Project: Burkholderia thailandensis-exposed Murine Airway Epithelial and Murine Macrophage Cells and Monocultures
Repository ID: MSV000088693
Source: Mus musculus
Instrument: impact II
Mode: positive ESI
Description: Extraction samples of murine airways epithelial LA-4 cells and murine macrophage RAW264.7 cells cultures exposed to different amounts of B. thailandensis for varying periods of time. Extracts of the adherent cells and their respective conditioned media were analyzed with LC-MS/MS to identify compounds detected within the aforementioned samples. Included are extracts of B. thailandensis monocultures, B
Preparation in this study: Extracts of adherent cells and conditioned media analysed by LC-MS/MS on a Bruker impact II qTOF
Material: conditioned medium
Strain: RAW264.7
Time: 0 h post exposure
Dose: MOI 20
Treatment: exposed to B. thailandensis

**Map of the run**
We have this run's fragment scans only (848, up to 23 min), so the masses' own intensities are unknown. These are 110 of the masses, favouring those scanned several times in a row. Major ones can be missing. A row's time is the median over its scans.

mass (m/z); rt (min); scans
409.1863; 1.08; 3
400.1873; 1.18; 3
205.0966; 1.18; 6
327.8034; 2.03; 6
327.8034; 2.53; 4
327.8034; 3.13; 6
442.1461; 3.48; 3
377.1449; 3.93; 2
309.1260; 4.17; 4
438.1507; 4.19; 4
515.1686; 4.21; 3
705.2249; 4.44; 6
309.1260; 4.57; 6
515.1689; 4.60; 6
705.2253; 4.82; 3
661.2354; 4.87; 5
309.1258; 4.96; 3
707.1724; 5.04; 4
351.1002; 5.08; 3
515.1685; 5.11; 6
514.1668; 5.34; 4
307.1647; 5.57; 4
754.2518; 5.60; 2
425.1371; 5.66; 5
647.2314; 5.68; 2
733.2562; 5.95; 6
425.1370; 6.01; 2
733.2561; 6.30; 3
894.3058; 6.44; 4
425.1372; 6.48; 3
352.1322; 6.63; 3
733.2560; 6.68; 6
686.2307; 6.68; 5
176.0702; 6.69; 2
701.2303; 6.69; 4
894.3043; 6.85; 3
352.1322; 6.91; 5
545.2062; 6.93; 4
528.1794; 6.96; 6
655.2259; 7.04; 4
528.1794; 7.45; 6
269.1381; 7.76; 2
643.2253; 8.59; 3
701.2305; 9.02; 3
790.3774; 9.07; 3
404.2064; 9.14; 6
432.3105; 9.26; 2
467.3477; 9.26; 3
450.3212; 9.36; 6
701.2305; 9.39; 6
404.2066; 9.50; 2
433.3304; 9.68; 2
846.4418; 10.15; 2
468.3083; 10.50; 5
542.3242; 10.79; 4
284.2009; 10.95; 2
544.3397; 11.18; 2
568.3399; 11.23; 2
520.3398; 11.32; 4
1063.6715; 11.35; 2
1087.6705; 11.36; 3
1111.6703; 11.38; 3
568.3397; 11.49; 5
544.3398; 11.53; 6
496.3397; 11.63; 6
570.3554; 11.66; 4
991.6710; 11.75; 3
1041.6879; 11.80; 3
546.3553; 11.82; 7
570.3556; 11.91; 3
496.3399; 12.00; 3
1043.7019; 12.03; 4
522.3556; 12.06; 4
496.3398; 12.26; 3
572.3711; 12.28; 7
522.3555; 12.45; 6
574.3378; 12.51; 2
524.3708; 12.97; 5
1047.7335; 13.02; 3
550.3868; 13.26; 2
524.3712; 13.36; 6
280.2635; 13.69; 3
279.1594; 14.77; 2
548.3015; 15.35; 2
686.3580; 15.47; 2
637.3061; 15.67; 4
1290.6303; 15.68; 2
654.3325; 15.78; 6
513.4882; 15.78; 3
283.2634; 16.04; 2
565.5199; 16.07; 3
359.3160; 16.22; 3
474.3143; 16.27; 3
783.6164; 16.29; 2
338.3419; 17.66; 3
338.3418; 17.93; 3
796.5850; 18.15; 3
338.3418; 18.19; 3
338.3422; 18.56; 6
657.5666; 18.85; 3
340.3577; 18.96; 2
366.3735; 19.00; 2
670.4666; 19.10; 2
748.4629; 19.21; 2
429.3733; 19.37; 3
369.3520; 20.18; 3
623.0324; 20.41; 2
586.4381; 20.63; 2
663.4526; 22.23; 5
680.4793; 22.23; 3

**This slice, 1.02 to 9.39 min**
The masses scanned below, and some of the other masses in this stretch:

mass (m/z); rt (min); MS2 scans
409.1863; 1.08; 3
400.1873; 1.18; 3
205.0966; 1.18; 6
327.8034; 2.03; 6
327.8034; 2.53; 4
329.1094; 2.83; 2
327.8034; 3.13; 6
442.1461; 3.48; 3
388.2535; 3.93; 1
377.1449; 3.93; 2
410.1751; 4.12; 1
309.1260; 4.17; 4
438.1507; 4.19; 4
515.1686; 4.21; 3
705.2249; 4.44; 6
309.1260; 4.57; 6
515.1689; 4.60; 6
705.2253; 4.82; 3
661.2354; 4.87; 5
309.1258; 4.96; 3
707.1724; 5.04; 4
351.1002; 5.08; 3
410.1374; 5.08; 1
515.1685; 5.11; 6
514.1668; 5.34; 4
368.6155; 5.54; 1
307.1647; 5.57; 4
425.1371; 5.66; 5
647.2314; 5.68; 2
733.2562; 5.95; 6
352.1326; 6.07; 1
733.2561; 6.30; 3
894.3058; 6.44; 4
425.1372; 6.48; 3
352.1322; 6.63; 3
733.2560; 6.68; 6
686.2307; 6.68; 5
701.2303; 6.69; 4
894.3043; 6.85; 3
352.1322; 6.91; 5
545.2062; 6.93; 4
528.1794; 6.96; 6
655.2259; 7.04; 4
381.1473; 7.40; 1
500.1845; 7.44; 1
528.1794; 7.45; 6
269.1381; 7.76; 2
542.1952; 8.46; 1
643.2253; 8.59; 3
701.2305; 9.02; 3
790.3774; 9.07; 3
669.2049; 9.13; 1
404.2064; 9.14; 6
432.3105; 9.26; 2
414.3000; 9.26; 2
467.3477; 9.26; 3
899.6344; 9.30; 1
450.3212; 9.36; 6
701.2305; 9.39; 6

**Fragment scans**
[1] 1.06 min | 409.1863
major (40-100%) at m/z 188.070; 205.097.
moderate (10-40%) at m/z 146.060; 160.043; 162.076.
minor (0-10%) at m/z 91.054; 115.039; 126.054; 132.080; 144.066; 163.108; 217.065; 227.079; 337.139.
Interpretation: The ion is C22H25N4O4+. Likely class: Indoles and derivatives.
Peak assignments: 144.066: C6H10NO3+; 146.060: C9H8NO+; 162.076: C6H12NO4+; 163.108: C6H15N2O3+; 188.070: C11H10NO2+; 205.097: C11H13N2O2+

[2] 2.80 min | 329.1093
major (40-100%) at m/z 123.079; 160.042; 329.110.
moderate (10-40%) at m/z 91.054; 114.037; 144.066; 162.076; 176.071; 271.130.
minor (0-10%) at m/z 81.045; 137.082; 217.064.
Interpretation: Fragments with one fitting formula: 162.076 C6H12NO4+, 144.066 C6H10NO3+, 91.054 C7H7+, 81.045 C4H5N2+.

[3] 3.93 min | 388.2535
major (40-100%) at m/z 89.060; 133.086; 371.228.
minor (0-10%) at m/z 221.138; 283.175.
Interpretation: [M+NH4]+ of C16H34O9: Octaethylene glycol, OCCOCCOCCOCCOCCOCCOCCOCCO.
Possible structures for C16H34O9 [M+NH4]+ (probability): Octaethylene glycol, OCCOCCOCCOCCOCCOCCOCCOCCO: 0.92; other: 0.08
Peak assignments: 89.060: C4H9O2+; 133.086: C6H13O3+; 283.175: C12H27O7+; 371.228: C16H35O9+ (loss of NH3)

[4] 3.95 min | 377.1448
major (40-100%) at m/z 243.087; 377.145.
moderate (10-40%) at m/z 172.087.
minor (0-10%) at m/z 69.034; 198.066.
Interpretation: Tentatively Riboflavin, Cc1cc2nc3c(=O)[nH]c(=O)nc-3n(CC(O)C(O)C(O)CO)c2cc1C (C17H20N4O6, [M+H]+).
Possible structures for C17H20N4O6 [M+H]+ (probability): Riboflavin, Cc1cc2nc3c(=O)[nH]c(=O)nc-3n(CC(O)C(O)C(O)CO)c2cc1C: 0.64; Cc1ccc2c(nc3c(=O)[nH]c(=O)nc-3n2CC(O)C(O)C(O)CO)c1C: 0.06; Cc1cc2nc3[nH]c(=O)n(CC(O)C(O)C(O)CO)c(=O)c3nc2cc1C: 0.05; Cc1ccc2nc3c(=O)[nH]c(=O)nc-3n(CC(O)C(O)C(O)CO)c2c1C: 0.03; other: 0.22
Peak assignments: 69.034: C4H5O+; 172.087: C10H10N3+; 198.066: C11H8N3O+; 243.087: C12H11N4O2+; 377.145: precursor

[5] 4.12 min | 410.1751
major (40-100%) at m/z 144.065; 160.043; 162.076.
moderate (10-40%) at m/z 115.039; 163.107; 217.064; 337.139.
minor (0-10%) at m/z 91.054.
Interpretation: Probably not a sample metabolite as such: magnesium adduct ion, MgC17H31O8Na+.

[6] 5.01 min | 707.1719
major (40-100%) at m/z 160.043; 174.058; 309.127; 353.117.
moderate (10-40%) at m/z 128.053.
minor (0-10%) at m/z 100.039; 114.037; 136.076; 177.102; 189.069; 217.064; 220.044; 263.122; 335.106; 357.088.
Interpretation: Formula C24H39N2O18PS ([M+H]+), rings plus double bonds: 7. No structure assigned.
Peak assignments: 128.053: C6H10NS+; 136.076: C8H10NO+; 160.043: C6H10NO2S+; 174.058: C7H12NO2S+; 177.102: C10H13N2O+; 263.122: C14H19N2OS+

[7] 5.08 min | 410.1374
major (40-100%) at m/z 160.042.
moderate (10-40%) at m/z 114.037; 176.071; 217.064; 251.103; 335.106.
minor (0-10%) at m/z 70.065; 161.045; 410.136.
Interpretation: Ion C18H24N3O6S+, likely [M+H]+ of C18H23N3O6S; structure open.
Possible structures for C18H23N3O6S [M+H]+ (probability): CC1(C)SC(C(NC(=O)Cc2ccccc2)C(=O)NCC(=O)O)NC1C(=O)O (in silico): 0.22; other: 0.78
Peak assignments: 114.037: C5H8NS+; 160.042: C6H10NO2S+; 176.071: C10H10NO2+; 251.103: C12H15N2O4+; 335.106: C16H19N2O4S+ (loss of C2H5NO2); 410.136: precursor

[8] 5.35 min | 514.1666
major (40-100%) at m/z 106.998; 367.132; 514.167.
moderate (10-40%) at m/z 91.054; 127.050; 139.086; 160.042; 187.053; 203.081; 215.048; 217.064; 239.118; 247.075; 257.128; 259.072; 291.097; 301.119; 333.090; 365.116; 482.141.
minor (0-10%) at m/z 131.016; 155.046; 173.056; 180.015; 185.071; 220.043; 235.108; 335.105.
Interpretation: Ion C22H32N3O7S2+, likely [M+H]+ of C22H31N3O7S2; structure open.
Peak assignments: 91.054: C7H7+; 127.050: C5H7N2O2+; 131.016: C5H7O2S+; 139.086: C7H11N2O+; 155.046: C6H7N2O3+; 160.042: C6H10NO2S+; 173.056: C6H9N2O4+; 185.071: C11H9N2O+; 203.081: C11H11N2O2+; 220.043: C11H10NO2S+; 235.108: C12H15N2O3+; 239.118: C15H15N2O+; 257.128: C15H17N2O2+; 259.072: C13H11N2O4+; 301.119: C16H17N2O4+; 333.090: C16H17N2O4S+; 335.105: C16H19N2O4S+; 365.116: C17H21N2O5S+; 367.132: C17H23N2O5S+; 482.141: C21H28N3O6S2+ (loss of CH4O); 514.167: precursor

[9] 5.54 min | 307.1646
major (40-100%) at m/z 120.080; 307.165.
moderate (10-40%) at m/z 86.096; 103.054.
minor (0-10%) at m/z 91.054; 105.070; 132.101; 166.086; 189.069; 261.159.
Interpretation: Ion C16H23N2O4+, likely [M+H]+ of C16H22N2O4; structure open. Likely class: Carboxylic acids and derivatives.
Peak assignments: 86.096: C5H12N+; 91.054: C7H7+; 103.054: C8H7+; 105.070: C8H9+; 120.080: C8H10N+; 132.101: C6H14NO2+; 166.086: C9H12NO2+; 261.159: C15H21N2O2+ (loss of CH2O2); 307.165: precursor

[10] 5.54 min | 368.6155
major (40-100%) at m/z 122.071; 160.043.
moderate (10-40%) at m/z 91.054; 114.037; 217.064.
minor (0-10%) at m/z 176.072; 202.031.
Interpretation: Fragments with one fitting formula: 122.071 C6H8N3+, 91.054 C7H7+.

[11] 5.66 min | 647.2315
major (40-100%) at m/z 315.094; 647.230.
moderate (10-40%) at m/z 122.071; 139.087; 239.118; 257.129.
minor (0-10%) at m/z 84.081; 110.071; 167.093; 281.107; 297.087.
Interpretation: Fragments with one fitting formula: 122.071 C6H8N3+, 110.071 C5H8N3+.

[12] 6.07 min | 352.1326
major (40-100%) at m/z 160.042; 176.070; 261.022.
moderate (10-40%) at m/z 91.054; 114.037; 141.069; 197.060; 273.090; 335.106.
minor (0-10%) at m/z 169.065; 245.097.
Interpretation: The ion is C16H22N3O4S+.
Peak assignments: 91.054: C7H7+; 114.037: C5H8NS+; 141.069: C11H9+; 160.042: C6H10NO2S+; 176.070: C10H10NO2+; 273.090: C11H17N2O4S+ (loss of C5H5N); 335.106: C16H19N2O4S+ (loss of NH3)

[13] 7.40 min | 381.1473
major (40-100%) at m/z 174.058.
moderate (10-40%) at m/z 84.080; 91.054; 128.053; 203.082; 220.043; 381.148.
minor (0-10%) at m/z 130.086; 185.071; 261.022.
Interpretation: Ion C18H25N2O5S+, likely [M+H]+ of C18H24N2O5S; structure open.
Possible structures for C18H24N2O5S [M+H]+ (probability): CC1CN(CC(=O)O)C(=O)C(NC(CCc2ccccc2)C(=O)O)CS1: 0.22; CC1CSCC(NC(CCc2ccccc2)C(=O)O)C(=O)N1CC(=O)O: 0.10; CC(C(=O)O)N1CCSCC(NC(CCc2ccccc2)C(=O)O)C1=O: 0.08; COC(=O)C(NC(=O)Cc1ccccc1)C1NC(C(=O)OC)C(C)(C)S1: 0.04; O=C(O)CCN1CCSCC(NC(CCc2ccccc2)C(=O)O)C1=O: 0.04; other: 0.52
Peak assignments: 84.080: C5H10N+; 91.054: C7H7+; 128.053: C6H10NS+; 130.086: C6H12NO2+; 174.058: C7H12NO2S+; 185.071: C11H9N2O+; 203.082: C11H11N2O2+; 220.043: C11H10NO2S+; 381.148: precursor

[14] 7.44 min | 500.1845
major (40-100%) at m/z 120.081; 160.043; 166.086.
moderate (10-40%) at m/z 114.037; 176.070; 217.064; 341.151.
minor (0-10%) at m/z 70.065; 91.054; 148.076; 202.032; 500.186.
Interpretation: Ion C25H30N3O6S+, likely [M+H]+ of C25H29N3O6S; structure open.
Possible structures for C25H29N3O6S [M+H]+ (probability): CC1(C)SC(C(NC(=O)Cc2ccccc2)C(=O)NC(Cc2ccccc2)C(=O)O)NC1C(=O)O (in silico): 0.23; other: 0.77
Peak assignments: 70.065: C4H8N+; 91.054: C7H7+; 114.037: C5H8NS+; 120.081: C8H10N+; 148.076: C9H10NO+; 160.043: C6H10NO2S+; 166.086: C9H12NO2+; 176.070: C10H10NO2+; 202.032: C11H8NOS+; 341.151: C19H21N2O4+; 500.186: precursor

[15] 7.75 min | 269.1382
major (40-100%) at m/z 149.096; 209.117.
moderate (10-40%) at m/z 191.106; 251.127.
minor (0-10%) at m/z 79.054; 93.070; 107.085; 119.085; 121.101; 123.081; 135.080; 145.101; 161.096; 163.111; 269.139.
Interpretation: The ion is C14H21O5+.
Peak assignments: 107.085: C8H11+; 121.101: C9H13+; 123.081: C8H11O+; 135.080: C9H11O+; 145.101: C11H13+; 149.096: C10H13O+; 161.096: C11H13O+; 163.111: C11H15O+; 191.106: C12H15O2+ (loss of C2H6O3); 209.117: C12H17O3+ (loss of C2H4O2); 251.127: C14H19O4+ (loss of H2O); 269.139: precursor

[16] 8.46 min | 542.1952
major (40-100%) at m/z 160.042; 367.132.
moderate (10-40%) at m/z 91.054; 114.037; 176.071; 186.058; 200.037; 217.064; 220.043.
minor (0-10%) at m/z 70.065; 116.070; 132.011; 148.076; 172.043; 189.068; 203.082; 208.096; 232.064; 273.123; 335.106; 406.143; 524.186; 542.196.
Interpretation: Fragments with one fitting formula: 116.070 C5H10NO2+, 91.054 C7H7+. Formula candidates: C27H32N3O7S+ 0.44.

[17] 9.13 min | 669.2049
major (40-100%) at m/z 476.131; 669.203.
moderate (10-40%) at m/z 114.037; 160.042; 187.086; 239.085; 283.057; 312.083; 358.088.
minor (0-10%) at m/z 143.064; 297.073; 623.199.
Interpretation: Tentative composition C32H37N4O8S2+.
Possible structures for C32H36N4O8S2 [M+H]+ (probability): CC1(C)SC2C(NC(=O)Cc3ccccc3)C(=O)N2C1C(=O)N1C(C(NC(=O)Cc2ccccc2)C(=O)O)SC(C)(C)C1C(=O)O: 0.20; other: 0.80
Peak assignments: 114.037: C5H8NS+; 143.064: C6H11N2S+; 160.042: C6H10NO2S+; 187.086: C11H11N2O+; 623.199: C31H35N4O6S2+ (loss of CH2O2); 669.203: precursor

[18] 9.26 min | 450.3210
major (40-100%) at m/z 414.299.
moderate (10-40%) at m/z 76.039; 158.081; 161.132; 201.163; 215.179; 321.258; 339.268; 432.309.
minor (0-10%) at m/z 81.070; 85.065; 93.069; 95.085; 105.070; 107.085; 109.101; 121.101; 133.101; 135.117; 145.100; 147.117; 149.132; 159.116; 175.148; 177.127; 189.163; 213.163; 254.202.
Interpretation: Level 2: Glycoursodeoxycholic acid | C26H43NO5 | [M+H]+ | CC(CCC(=O)NCC(=O)O)C1CCC2C3C(O)CC4CC(O)CCC4(C)C3CCC12C Ambiguous: glycodeoxycholic acid (CC(CCC(=O)NCC(=O)O)C1CCC2C3CCC4CC(O)CCC4(C)C3CC(O)C12C) fits too.
Peak assignments: 76.039: C2H6NO2+; 81.070: C6H9+; 85.065: C5H9O+; 93.069: C7H9+; 95.085: C7H11+; 105.070: C8H9+; 107.085: C8H11+; 109.101: C8H13+; 121.101: C9H13+; 133.101: C10H13+; 135.117: C10H15+; 145.100: C11H13+; 147.117: C11H15+; 149.132: C11H17+; 158.081: C7H12NO3+; 159.116: C12H15+; 161.132: C12H17+; 175.148: C13H19+; 177.127: C12H17O+; 189.163: C14H21+; 201.163: C15H21+; 213.163: C16H21+; 215.179: C16H23+; 321.258: C24H33+; 339.268: C24H35O+; 414.299: C26H40NO3+ (loss of 2 H2O); 432.309: C26H42NO4+ (loss of H2O)

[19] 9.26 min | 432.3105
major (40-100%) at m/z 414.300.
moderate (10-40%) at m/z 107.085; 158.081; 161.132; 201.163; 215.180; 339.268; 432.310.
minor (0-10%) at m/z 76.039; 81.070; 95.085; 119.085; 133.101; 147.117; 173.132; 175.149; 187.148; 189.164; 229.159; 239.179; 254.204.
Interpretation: The ion is C26H42NO4+. Possibly formed in the source.
Peak assignments: 76.039: C2H6NO2+; 81.070: C6H9+; 95.085: C7H11+; 107.085: C8H11+; 119.085: C9H11+; 133.101: C10H13+; 147.117: C11H15+; 158.081: C7H12NO3+; 161.132: C12H17+; 175.149: C13H19+; 187.148: C14H19+; 189.164: C14H21+; 201.163: C15H21+; 215.180: C16H23+; 339.268: C24H35O+ (loss of C2H7NO3); 414.300: C26H40NO3+ (loss of H2O); 432.310: precursor

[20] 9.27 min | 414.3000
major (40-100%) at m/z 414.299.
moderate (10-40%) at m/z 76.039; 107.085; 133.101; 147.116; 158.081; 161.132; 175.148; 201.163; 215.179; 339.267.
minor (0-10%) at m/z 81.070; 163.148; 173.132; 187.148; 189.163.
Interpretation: The ion is C26H40NO3+. Possibly formed in the source.
Peak assignments: 76.039: C2H6NO2+; 81.070: C6H9+; 107.085: C8H11+; 133.101: C10H13+; 147.116: C11H15+; 158.081: C7H12NO3+; 161.132: C12H17+; 163.148: C12H19+; 173.132: C13H17+; 175.148: C13H19+; 187.148: C14H19+; 201.163: C15H21+; 215.179: C16H23+; 339.267: C24H35O+ (loss of C2H5NO2); 414.299: precursor

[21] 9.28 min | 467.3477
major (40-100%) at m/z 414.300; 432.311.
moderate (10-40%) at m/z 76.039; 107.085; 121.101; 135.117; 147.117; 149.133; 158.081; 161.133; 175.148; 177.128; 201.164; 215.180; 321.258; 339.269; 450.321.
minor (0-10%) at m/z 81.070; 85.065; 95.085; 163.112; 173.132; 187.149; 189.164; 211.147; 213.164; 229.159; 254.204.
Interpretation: Glycoursodeoxycholic acid, CC(CCC(=O)NCC(=O)O)C1CCC2C3C(O)CC4CC(O)CCC4(C)C3CCC12C or a close isomer (C26H43NO5, [M+NH4]+). Likely class: Steroids and steroid derivatives.
Possible structures for C26H43NO5 [M+NH4]+ (probability): Glycoursodeoxycholic acid, CC(CCC(=O)NCC(=O)O)C1CCC2C3C(O)CC4CC(O)CCC4(C)C3CCC12C: 0.29; glycodeoxycholic acid, CC(CCC(=O)NCC(=O)O)C1CCC2C3CCC4CC(O)CCC4(C)C3CC(O)C12C: 0.12; Glycohyodeoxycholic acid, CC(CCC(=O)NCC(=O)O)C1CCC2C3CC(O)C4CC(O)CCC4(C)C3CCC12C: 0.06; other: 0.53
Peak assignments: 76.039: C2H6NO2+; 81.070: C6H9+; 85.065: C5H9O+; 95.085: C7H11+; 107.085: C8H11+; 121.101: C9H13+; 135.117: C10H15+; 147.117: C11H15+; 149.133: C11H17+; 158.081: C7H12NO3+; 161.133: C12H17+; 163.112: C11H15O+; 173.132: C13H17+; 175.148: C13H19+; 177.128: C12H17O+; 187.149: C14H19+; 189.164: C14H21+; 201.164: C15H21+; 211.147: C16H19+; 213.164: C16H21+; 215.180: C16H23+; 229.159: C16H21O+; 321.258: C24H33+; 339.269: C24H35O+; 414.300: C26H40NO3+ (loss of 2 H2O + NH3); 432.311: C26H42NO4+ (loss of H2O + NH3); 450.321: C26H44NO5+ (loss of NH3)

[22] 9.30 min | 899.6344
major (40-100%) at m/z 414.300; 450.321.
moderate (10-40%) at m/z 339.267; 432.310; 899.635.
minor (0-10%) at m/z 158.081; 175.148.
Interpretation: Elutes with scan 18, and the two masses fit one molecule, C26H43NO5, as [M+H]+ there and [2M+H]+ here. So this ion is probably C52H87N2O10+.
Peak assignments: 158.081: C7H12NO3+; 175.148: C13H19+; 339.267: C24H35O+; 414.300: C26H40NO3+; 432.310: C26H42NO4+; 450.321: C26H44NO5+; 899.635: precursor

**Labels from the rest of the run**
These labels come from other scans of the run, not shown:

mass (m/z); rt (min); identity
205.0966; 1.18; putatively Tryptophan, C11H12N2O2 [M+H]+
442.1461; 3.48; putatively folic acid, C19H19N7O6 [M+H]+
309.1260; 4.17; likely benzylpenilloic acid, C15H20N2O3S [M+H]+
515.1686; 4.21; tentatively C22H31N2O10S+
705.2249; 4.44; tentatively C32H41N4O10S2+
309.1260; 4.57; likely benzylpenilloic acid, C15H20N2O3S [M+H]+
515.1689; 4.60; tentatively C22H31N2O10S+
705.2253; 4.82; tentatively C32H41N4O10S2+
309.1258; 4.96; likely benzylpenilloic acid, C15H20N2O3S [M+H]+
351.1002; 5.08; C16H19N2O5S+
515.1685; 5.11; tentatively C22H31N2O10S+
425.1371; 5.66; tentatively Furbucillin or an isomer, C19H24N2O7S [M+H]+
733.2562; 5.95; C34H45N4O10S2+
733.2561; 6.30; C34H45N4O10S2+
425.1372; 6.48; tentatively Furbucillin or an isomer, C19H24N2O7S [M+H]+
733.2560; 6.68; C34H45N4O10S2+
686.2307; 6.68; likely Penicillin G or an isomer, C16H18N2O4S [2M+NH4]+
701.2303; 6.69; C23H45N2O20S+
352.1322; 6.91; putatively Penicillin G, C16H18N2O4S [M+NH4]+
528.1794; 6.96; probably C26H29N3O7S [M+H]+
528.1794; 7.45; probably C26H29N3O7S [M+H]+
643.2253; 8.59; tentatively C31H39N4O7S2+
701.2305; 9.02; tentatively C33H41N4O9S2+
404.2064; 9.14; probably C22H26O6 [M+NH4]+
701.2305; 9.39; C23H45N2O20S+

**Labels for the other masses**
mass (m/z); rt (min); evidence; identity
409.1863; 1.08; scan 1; C22H25N4O4+
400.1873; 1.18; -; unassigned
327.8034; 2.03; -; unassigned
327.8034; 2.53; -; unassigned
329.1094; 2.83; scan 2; unassigned
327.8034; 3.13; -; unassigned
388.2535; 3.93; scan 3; Octaethylene glycol, C16H34O9 [M+NH4]+, usually a lab contaminant
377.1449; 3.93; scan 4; tentatively Riboflavin, C17H20N4O6 [M+H]+
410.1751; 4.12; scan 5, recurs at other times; probably a magnesium adduct ion (perhaps background, or a peak's tail)
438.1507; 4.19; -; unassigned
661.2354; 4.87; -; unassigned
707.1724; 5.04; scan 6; probably C24H39N2O18PS [M+H]+
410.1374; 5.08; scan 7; probably C18H23N3O6S [M+H]+
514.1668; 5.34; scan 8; probably C22H31N3O7S2 [M+H]+
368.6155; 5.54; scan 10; unassigned
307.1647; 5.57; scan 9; probably C16H22N2O4 [M+H]+
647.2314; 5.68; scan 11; unassigned
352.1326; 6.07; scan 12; C16H22N3O4S+
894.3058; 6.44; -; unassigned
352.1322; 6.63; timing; probably [M+NH4]+ of the molecule that gives 686.2307 (likely Penicillin G or an isomer)
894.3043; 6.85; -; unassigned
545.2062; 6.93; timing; probably [M+NH4]+ of the molecule that gives 528.1794 (C26H29N3O7S)
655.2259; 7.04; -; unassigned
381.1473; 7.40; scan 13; probably C18H24N2O5S [M+H]+
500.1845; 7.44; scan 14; probably C25H29N3O6S [M+H]+
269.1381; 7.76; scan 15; C14H21O5+
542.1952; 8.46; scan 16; unassigned
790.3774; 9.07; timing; probably [2M+NH4]+ of the molecule that gives 404.2064 (C22H26O6)
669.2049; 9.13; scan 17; tentatively C32H37N4O8S2+
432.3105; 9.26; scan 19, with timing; probably [M+H-H2O]+ of the molecule that gives 467.3477 (Glycoursodeoxycholic acid or an isomer)
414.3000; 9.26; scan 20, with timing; probably [M+H-2H2O]+ of the molecule that gives 467.3477 (Glycoursodeoxycholic acid or an isomer)
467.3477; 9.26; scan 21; Glycoursodeoxycholic acid or an isomer, C26H43NO5 [M+NH4]+
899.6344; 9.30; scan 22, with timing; probably [2M+H]+ of the molecule that gives 450.3212 (putatively Glycoursodeoxycholic acid or an isomer)
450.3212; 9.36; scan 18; putatively Glycoursodeoxycholic acid or an isomer, C26H43NO5 [M+H]+

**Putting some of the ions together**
- At 6.68 min, 2 masses probably come from one molecule, likely Penicillin G or an isomer (C16H18N2O4S): 686.2307 [2M+NH4]+ and 352.1322 [M+NH4]+.
- At 6.96 min, 2 masses probably come from one molecule, C26H29N3O7S: 528.1794 [M+H]+ and 545.2062 [M+NH4]+.
- At 9.14 min, 2 masses probably come from one molecule, C22H26O6: 404.2064 [M+NH4]+ and 790.3774 [2M+NH4]+.
- At 9.26 min, 3 masses probably come from one molecule, Glycoursodeoxycholic acid or an isomer (C26H43NO5): 467.3477 [M+NH4]+, 432.3105 [M+H-H2O]+ and 414.3000 [M+H-2H2O]+.
- At 9.36 min, 2 masses probably come from one molecule, putatively Glycoursodeoxycholic acid or an isomer (C26H43NO5): 450.3212 [M+H]+ and 899.6344 [2M+H]+.